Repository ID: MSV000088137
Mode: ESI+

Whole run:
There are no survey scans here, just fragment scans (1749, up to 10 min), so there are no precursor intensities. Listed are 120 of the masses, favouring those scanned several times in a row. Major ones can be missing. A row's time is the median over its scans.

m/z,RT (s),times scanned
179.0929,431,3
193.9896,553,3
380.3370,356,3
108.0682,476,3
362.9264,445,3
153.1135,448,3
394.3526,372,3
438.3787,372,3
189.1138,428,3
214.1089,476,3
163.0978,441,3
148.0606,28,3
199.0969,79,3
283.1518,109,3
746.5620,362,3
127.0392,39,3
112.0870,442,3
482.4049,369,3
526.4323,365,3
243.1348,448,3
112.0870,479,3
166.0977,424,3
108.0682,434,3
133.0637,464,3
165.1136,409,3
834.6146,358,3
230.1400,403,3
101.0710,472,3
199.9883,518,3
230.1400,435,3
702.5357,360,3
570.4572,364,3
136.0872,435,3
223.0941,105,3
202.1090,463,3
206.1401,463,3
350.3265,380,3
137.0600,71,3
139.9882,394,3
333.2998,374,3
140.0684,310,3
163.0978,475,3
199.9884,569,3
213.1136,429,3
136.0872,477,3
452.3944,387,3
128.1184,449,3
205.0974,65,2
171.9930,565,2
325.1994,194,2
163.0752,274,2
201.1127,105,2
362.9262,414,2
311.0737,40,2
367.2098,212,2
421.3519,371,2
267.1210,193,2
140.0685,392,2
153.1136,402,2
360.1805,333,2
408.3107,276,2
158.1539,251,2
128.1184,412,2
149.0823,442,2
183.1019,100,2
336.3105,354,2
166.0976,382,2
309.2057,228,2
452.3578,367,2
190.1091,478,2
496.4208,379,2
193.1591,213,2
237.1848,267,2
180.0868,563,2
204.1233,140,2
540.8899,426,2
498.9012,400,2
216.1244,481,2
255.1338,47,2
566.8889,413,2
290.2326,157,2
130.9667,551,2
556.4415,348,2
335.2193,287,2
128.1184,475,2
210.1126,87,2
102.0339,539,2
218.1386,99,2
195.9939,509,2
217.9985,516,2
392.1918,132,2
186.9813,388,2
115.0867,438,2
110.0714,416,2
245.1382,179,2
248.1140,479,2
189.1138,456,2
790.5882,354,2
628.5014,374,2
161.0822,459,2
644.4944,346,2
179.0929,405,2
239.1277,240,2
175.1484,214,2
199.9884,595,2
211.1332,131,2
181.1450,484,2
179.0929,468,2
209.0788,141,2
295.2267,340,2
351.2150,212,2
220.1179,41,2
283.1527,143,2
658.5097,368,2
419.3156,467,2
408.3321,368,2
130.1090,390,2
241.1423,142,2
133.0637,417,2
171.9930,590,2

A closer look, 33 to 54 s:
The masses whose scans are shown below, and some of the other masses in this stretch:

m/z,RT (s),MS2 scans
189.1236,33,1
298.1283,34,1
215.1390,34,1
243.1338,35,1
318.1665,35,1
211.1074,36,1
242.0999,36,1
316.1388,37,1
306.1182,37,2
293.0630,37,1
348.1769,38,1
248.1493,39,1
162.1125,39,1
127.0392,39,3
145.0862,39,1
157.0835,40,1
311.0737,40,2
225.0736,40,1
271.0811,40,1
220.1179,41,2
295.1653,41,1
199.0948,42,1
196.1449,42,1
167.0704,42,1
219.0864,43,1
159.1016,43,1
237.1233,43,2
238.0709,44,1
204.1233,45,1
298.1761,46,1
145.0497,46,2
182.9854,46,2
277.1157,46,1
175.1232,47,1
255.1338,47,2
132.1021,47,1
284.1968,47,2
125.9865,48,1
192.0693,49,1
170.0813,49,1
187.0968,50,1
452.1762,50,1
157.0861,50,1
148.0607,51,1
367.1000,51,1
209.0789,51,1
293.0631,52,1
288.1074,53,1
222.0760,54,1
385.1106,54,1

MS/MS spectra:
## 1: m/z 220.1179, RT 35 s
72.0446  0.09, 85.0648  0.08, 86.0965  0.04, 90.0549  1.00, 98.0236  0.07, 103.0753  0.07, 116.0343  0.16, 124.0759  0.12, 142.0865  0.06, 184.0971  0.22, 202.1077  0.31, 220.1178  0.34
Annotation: Level 2: pantothenic acid | C9H17NO5 | [M+H]+ | CC(C)(CO)C(O)C(=O)NCCC(=O)O Isomers are not excluded. Compound class: Organic oxygen compounds > Organooxygen compounds.
Annotated peaks: 72.0446 C3H6NO+; 85.0648 C5H9O+; 86.0965 C5H12N+; 90.0549 C3H8NO2+; 98.0236 C4H4NO2+; 103.0753 C5H11O2+ (*C(O)C(C)(C)CO); 116.0343 C4H6NO3+ (*C(=O)NCCC(=O)O); 124.0759 C7H10NO+; 142.0865 C7H12NO2+; 184.0971 C9H14NO3+; 202.1077 C9H16NO4+; 220.1178 precursor

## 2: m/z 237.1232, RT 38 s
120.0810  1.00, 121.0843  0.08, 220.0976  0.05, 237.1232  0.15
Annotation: C12H17N2O3+; most likely C12H16N2O3 as [M+H]+. No structure assigned. (p = 0.82).
Annotated peaks: 120.0810 C8H10N+; 220.0976 C12H14NO3+; 237.1232 precursor

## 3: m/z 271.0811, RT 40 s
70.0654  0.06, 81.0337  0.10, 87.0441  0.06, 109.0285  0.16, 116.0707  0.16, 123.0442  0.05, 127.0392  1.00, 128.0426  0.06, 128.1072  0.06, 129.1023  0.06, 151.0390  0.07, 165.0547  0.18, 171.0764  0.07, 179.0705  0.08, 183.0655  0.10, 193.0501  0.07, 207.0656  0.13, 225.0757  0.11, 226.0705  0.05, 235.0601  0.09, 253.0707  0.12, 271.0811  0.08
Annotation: The ion is C12H15O7+. (p = 0.93).
Annotated peaks: 81.0337 C5H5O+; 87.0441 C4H7O2+; 109.0285 C6H5O2+; 123.0442 C7H7O2+; 127.0392 C6H7O3+; 151.0390 C8H7O3+; 165.0547 C9H9O3+; 179.0705 C10H11O3+; 183.0655 C9H11O4+; 193.0501 C10H9O4+; 207.0656 C11H11O4+; 225.0757 C11H13O5+; 235.0601 C12H11O5+; 253.0707 C12H13O6+; 271.0811 precursor

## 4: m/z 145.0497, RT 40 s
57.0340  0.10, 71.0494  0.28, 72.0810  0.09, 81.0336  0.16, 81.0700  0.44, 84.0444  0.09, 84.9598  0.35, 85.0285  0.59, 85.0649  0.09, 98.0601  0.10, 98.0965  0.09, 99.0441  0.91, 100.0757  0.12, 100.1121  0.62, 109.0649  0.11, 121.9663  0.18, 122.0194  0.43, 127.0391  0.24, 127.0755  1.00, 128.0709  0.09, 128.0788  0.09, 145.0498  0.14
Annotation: Ion formula probably C6H9O4+.

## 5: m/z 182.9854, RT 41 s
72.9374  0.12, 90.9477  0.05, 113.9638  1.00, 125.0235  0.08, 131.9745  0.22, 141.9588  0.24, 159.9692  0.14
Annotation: Likely inorganic or metal-containing ion. (p = 0.80)

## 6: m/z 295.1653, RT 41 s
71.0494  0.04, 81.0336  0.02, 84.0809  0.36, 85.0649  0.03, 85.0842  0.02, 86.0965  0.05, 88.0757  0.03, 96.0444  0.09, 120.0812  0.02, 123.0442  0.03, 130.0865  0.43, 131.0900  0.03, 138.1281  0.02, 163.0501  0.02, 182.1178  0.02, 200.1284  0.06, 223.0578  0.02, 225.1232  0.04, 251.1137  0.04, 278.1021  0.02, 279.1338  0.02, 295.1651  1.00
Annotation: The ion is C15H23N2O4+. (p = 0.92). Likely class: Carboxylic acids and derivatives.
Annotated peaks: 71.0494 C4H7O+; 81.0336 C5H5O+; 84.0809 C5H10N+; 85.0649 C5H9O+; 86.0965 C5H12N+; 88.0757 C4H10NO+; 96.0444 C5H6NO+; 120.0812 C8H10N+; 123.0442 C7H7O2+; 130.0865 C6H12NO2+; 138.1281 C9H16N+; 163.0501 C8H7N2O2+; 182.1178 C10H16NO2+; 200.1284 C10H18NO3+; 225.1232 C11H17N2O3+; 279.1338 C14H19N2O4+; 295.1651 precursor

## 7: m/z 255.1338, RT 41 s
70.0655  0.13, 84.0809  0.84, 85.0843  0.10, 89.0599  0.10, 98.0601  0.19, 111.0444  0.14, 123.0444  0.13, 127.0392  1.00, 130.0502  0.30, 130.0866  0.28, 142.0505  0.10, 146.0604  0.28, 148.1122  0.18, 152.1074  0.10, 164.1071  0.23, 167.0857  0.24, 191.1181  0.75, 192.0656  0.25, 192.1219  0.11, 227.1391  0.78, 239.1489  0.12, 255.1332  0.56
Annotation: The ion is C12H19N2O4+. (p = 0.96). Likely class: Carboxylic acids and derivatives.
Annotated peaks: 70.0655 C4H8N+; 84.0809 C5H10N+; 89.0599 C4H9O2+; 98.0601 C5H8NO+; 111.0444 C6H7O2+; 123.0444 C7H7O2+; 127.0392 C6H7O3+; 130.0502 C5H8NO3+; 130.0866 C6H12NO2+; 142.0505 C6H8NO3+; 146.0604 C9H8NO+; 148.1122 C10H14N+; 152.1074 C9H14NO+; 164.1071 C10H14NO+; 191.1181 C11H15N2O+; 192.0656 C10H10NO3+; 227.1391 C11H19N2O3+; 255.1332 precursor

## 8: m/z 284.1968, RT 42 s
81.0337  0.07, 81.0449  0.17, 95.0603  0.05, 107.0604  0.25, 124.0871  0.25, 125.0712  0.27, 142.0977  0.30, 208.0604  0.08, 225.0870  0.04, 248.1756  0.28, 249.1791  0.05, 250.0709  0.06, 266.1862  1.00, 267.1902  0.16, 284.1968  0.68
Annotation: C14H26N3O3+; most likely C14H25N3O3 as [M+H]+. No structure assigned. (p = 0.91).
Ranked candidates for C14H25N3O3 [M+H]+: CCCCCC(O)CC(=O)NC(CO)Cc1cnc[nH]1 (in silico) (0.06); O=C(CCCCCCCO)NC(CO)Cc1cnc[nH]1 (in silico) (0.03); CCC(O)CCCCC(=O)NC(CO)Cc1cnc[nH]1 (in silico) (0.03); not listed (0.88)
Annotated peaks: 81.0337 C5H5O+; 81.0449 C4H5N2+; 95.0603 C5H7N2+; 107.0604 C6H7N2+; 124.0871 C6H10N3+; 125.0712 C6H9N2O+; 142.0977 C6H12N3O+; 248.1756 C14H22N3O+; 266.1862 C14H24N3O2+; 284.1968 precursor

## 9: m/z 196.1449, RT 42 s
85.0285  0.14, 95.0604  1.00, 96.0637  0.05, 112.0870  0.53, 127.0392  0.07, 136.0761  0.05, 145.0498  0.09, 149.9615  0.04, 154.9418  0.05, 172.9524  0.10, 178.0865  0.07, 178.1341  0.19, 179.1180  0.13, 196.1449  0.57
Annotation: C10H18N3O+; most likely C10H17N3O as [M+H]+. No structure assigned. (p = 0.98). Likely class: Fatty Acyls.
Annotated peaks: 95.0604 C5H7N2+; 112.0870 C5H10N3+; 136.0761 C8H10NO+; 178.1341 C10H16N3+; 179.1180 C10H15N2O+; 196.1449 precursor

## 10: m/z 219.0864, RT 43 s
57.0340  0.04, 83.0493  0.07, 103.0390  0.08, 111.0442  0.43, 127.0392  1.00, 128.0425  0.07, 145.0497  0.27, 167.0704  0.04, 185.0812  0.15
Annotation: Ion formula probably C9H15O6+. (p = 0.81).
Annotated peaks: 57.0340 C3H5O+; 83.0493 C5H7O+; 103.0390 C4H7O3+; 111.0442 C6H7O2+; 127.0392 C6H7O3+; 145.0497 C6H9O4+

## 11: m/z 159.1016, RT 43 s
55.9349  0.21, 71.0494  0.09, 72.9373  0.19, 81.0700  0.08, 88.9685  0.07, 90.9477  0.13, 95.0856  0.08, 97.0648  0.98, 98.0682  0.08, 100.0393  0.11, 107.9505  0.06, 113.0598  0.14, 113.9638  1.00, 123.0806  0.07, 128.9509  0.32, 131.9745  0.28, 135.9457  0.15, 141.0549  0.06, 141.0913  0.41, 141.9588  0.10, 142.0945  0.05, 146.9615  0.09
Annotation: C8H15O3+; most likely C8H14O3 as [M+H]+. No structure assigned. Some main peaks are unassigned, so the spectrum may be mixed.

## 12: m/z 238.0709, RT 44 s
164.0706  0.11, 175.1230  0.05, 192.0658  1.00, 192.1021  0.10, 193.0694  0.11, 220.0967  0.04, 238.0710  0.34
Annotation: C11H12NO5+; most likely C11H11NO5 as [M+H]+. No structure assigned. (p = 0.90).
Annotated peaks: 164.0706 C9H10NO2+; 192.0658 C10H10NO3+; 238.0710 precursor

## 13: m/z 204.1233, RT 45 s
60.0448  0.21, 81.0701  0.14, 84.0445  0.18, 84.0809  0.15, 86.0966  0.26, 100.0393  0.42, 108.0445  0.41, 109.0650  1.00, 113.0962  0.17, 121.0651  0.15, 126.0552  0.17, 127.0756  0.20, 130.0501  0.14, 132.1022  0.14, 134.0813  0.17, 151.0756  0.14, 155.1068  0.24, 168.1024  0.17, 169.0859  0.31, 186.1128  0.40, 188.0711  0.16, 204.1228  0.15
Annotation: The ion is C9H18NO4+. (p = 0.96).
Annotated peaks: 60.0448 C2H6NO+; 81.0701 C6H9+; 84.0445 C4H6NO+; 84.0809 C5H10N+; 86.0966 C5H12N+; 100.0393 C4H6NO2+; 108.0445 C6H6NO+; 109.0650 C7H9O+; 113.0962 C7H13O+; 121.0651 C8H9O+; 126.0552 C6H8NO2+; 127.0756 C7H11O2+; 130.0501 C5H8NO3+; 132.1022 C6H14NO2+; 134.0813 C5H12NO3+; 151.0756 C9H11O2+; 168.1024 C9H14NO2+; 169.0859 C9H13O3+; 186.1128 C9H16NO3+; 204.1228 precursor

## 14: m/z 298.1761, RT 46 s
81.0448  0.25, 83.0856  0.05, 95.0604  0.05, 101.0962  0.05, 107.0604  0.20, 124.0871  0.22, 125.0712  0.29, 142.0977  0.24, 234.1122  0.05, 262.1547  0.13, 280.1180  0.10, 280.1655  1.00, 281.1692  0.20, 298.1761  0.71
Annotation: C14H24N3O4+; most likely C14H23N3O4 as [M+H]+. No structure assigned. (p = 0.92). Likely class: Fatty Acyls.
Ranked candidates for C14H23N3O4 [M+H]+: O=C(O)CCCCCCC(=O)NC(CO)Cc1cnc[nH]1 (in silico) (0.20); not listed (0.80)
Annotated peaks: 81.0448 C4H5N2+; 83.0856 C6H11+; 95.0604 C5H7N2+; 101.0962 C6H13O+; 107.0604 C6H7N2+; 124.0871 C6H10N3+; 125.0712 C6H9N2O+; 142.0977 C6H12N3O+; 234.1122 C13H16NO3+; 262.1547 C14H20N3O2+; 280.1655 C14H22N3O3+; 298.1761 precursor

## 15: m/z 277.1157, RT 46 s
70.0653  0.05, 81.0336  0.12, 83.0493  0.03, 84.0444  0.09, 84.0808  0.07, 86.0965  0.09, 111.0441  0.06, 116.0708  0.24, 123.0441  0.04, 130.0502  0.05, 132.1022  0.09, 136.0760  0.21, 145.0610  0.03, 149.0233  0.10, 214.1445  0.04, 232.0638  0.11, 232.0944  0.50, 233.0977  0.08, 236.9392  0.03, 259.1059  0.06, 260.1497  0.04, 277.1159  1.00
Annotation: Tentatively pyrraline, NC(CCCCn1c(C=O)ccc1CO)C(=O)O (C12H18N2O4, [M+Na]+). Another ion of the same compound would help confirm this. (p = 0.69).
Annotated peaks: 70.0653 C4H8N+; 81.0336 C5H5O+; 83.0493 C5H7O+; 84.0444 C4H6NO+; 84.0808 C5H10N+; 86.0965 C5H12N+; 111.0441 C6H7O2+; 116.0708 C5H10NO2+; 123.0441 C7H7O2+; 130.0502 C5H8NO3+; 132.1022 C6H14NO2+; 136.0760 C8H10NO+; 145.0610 C5H9N2O3+; 149.0233 C8H5O3+; 232.0944 C11H15NNaO3+; 259.1059 C12H16N2NaO3+; 277.1159 precursor

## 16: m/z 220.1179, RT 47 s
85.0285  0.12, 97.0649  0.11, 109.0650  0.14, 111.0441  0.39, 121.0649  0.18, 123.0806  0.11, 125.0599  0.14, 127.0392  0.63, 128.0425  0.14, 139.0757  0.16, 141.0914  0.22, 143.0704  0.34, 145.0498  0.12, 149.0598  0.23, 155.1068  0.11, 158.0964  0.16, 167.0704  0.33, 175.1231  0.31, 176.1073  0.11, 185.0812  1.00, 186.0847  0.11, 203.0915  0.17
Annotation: C9H18NO5+; most likely C9H14O5 as [M+NH4]+. No structure assigned. (p = 0.99).
Annotated peaks: 85.0285 C4H5O2+; 97.0649 C6H9O+; 109.0650 C7H9O+; 111.0441 C6H7O2+; 121.0649 C8H9O+; 123.0806 C8H11O+; 125.0599 C7H9O2+; 127.0392 C6H7O3+; 139.0757 C8H11O2+; 141.0914 C8H13O2+; 143.0704 C7H11O3+; 145.0498 C6H9O4+; 149.0598 C9H9O2+; 167.0704 C9H11O3+; 185.0812 C9H13O4+; 203.0915 C9H15O5+

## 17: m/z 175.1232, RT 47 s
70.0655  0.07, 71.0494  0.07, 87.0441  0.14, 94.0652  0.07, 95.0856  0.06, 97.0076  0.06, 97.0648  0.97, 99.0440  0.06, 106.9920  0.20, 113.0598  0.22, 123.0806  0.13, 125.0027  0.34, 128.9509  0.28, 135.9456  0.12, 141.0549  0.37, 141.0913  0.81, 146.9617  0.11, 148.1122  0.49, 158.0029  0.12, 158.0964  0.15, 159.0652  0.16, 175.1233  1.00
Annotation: Ion formula probably C11H15N2+. A better scan would help confirm this. Some main peaks are unassigned, so the spectrum may be mixed.

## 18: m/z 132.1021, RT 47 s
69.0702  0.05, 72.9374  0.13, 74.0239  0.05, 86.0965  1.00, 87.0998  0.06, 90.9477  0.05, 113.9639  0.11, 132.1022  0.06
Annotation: C6H14NO2+; most likely C6H13NO2 as [M+H]+. No structure assigned. (p = 0.99). Likely class: Carboxylic acids and derivatives.
Ranked candidates for C6H13NO2 [M+H]+: Leucine, CC(C)CC(N)C(=O)O (0.23); Isoleucine, CCC(C)C(N)C(=O)O (0.12); Norleucine, CCCCC(N)C(=O)O (0.05); not listed (0.60)
Annotated peaks: 69.0702 C5H9+; 74.0239 C2H4NO2+; 86.0965 C5H12N+; 132.1022 precursor

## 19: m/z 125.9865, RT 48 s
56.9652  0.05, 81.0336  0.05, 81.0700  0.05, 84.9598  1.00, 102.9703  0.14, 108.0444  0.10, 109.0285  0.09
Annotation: Reads as calcium adduct ion (CaC3H4NO2+). (p = 0.65)

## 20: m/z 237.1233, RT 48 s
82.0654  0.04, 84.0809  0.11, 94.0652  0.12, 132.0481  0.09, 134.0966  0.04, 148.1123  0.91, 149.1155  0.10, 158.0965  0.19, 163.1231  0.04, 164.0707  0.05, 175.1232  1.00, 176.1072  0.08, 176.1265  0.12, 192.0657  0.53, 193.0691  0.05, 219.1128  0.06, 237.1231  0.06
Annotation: The ion is C12H17N2O3+. (p = 0.98).
Ranked candidates for C12H18N2O4 [M+H-H2O]+: pyrraline, NC(CCCCn1c(C=O)ccc1CO)C(=O)O (0.15); not listed (0.85)
Annotated peaks: 82.0654 C5H8N+; 84.0809 C5H10N+; 94.0652 C6H8N+; 134.0966 C9H12N+; 148.1123 C10H14N+; 158.0965 C11H12N+; 163.1231 C10H15N2+; 164.0707 C9H10NO2+; 175.1232 C11H15N2+; 176.1072 C11H14NO+; 192.0657 C10H10NO3+; 219.1128 C12H15N2O2+; 237.1231 precursor

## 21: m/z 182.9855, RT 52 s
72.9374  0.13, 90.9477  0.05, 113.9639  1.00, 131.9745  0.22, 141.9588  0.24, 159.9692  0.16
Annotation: Likely inorganic or metal-containing ion. (p = 0.80)

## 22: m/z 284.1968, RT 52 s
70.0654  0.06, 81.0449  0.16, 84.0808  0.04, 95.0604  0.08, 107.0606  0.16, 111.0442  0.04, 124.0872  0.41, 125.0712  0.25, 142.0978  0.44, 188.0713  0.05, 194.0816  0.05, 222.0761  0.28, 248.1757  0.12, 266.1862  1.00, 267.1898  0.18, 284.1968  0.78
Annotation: C14H26N3O3+; most likely C14H25N3O3 as [M+H]+. No structure assigned. (p = 0.95).
Ranked candidates for C14H25N3O3 [M+H]+: CCCCCC(O)CC(=O)NC(CO)Cc1cnc[nH]1 (in silico) (0.07); CCC(O)CCCCC(=O)NC(CO)Cc1cnc[nH]1 (in silico) (0.03); O=C(CCCCCCCO)NC(CO)Cc1cnc[nH]1 (in silico) (0.03); not listed (0.87)
Annotated peaks: 70.0654 C4H8N+; 81.0449 C4H5N2+; 84.0808 C5H10N+; 95.0604 C5H7N2+; 107.0606 C6H7N2+; 111.0442 C6H7O2+; 124.0872 C6H10N3+; 125.0712 C6H9N2O+; 142.0978 C6H12N3O+; 248.1757 C14H22N3O+; 266.1862 C14H24N3O2+; 284.1968 precursor

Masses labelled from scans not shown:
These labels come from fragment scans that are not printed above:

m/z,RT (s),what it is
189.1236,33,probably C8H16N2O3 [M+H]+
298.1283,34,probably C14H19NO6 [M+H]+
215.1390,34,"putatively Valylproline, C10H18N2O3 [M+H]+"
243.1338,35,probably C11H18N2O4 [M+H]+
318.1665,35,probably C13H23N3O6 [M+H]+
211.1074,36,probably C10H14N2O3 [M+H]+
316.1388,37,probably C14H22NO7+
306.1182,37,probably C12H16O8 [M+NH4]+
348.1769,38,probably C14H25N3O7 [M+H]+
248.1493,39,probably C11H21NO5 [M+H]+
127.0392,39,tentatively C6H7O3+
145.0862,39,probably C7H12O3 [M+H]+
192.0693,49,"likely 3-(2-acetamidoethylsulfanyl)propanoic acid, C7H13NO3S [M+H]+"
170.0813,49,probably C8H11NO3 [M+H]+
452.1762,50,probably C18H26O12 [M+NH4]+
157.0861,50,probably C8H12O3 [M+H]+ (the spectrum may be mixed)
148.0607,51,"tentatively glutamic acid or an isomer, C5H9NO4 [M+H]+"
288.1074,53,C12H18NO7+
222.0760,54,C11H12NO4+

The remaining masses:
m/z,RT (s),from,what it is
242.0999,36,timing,probably [M+Na]+ of the molecule that gives 220.1179 (putatively pantothenic acid)
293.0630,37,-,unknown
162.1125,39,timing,probably [M+NH4]+ of the molecule that gives 145.0862 (C7H12O3)
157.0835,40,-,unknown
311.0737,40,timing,probably [M+Na]+ of the molecule that gives 306.1182 (C12H16O8)
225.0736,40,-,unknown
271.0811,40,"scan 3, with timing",probably [M+H-H2O]+ of the molecule that gives 306.1182 (C12H16O8)
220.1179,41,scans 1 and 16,"putatively pantothenic acid, C9H17NO5 [M+H]+"
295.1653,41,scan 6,C15H23N2O4+
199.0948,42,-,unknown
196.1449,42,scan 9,probably C10H17N3O [M+H]+
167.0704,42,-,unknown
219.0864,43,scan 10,tentatively C9H15O6+
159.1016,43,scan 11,probably C8H14O3 [M+H]+ (the spectrum may be mixed)
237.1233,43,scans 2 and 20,probably C12H16N2O3 [M+H]+
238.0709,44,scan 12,probably C11H11NO5 [M+H]+
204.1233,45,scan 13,C9H18NO4+
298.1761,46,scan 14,probably C14H23N3O4 [M+H]+
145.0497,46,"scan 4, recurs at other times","tentatively C6H9O4+ (perhaps background, or a peak's tail)"
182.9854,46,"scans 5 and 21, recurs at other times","probably an inorganic or metal-containing ion (perhaps background, or a peak's tail)"
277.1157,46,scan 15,"tentatively pyrraline, C12H18N2O4 [M+Na]+"
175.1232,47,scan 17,tentatively C11H15N2+ (the spectrum may be mixed)
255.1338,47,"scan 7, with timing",probably [M+H]+ of the molecule that gives 277.1157 (tentatively pyrraline)
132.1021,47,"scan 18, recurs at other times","probably C6H13NO2 [M+H]+ (perhaps background, or a peak's tail)"
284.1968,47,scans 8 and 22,probably C14H25N3O3 [M+H]+
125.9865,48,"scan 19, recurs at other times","probably a calcium adduct ion (perhaps background, or a peak's tail)"
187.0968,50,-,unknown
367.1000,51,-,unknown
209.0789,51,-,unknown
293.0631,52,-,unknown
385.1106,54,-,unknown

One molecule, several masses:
- At 37 s, 3 masses probably come from one molecule, C12H16O8: 306.1182 [M+NH4]+, 311.0737 [M+Na]+ and 271.0811 [M+H-H2O]+.
- At 39 s, 2 masses probably come from one molecule, C7H12O3: 145.0862 [M+H]+ and 162.1125 [M+NH4]+.
- At 41 s, 2 masses probably come from one molecule, putatively pantothenic acid (C9H17NO5): 220.1179 [M+H]+ and 242.0999 [M+Na]+.
- At 46 s, 2 masses probably come from one molecule, tentatively pyrraline (C12H18N2O4): 277.1157 [M+Na]+ and 255.1338 [M+H]+.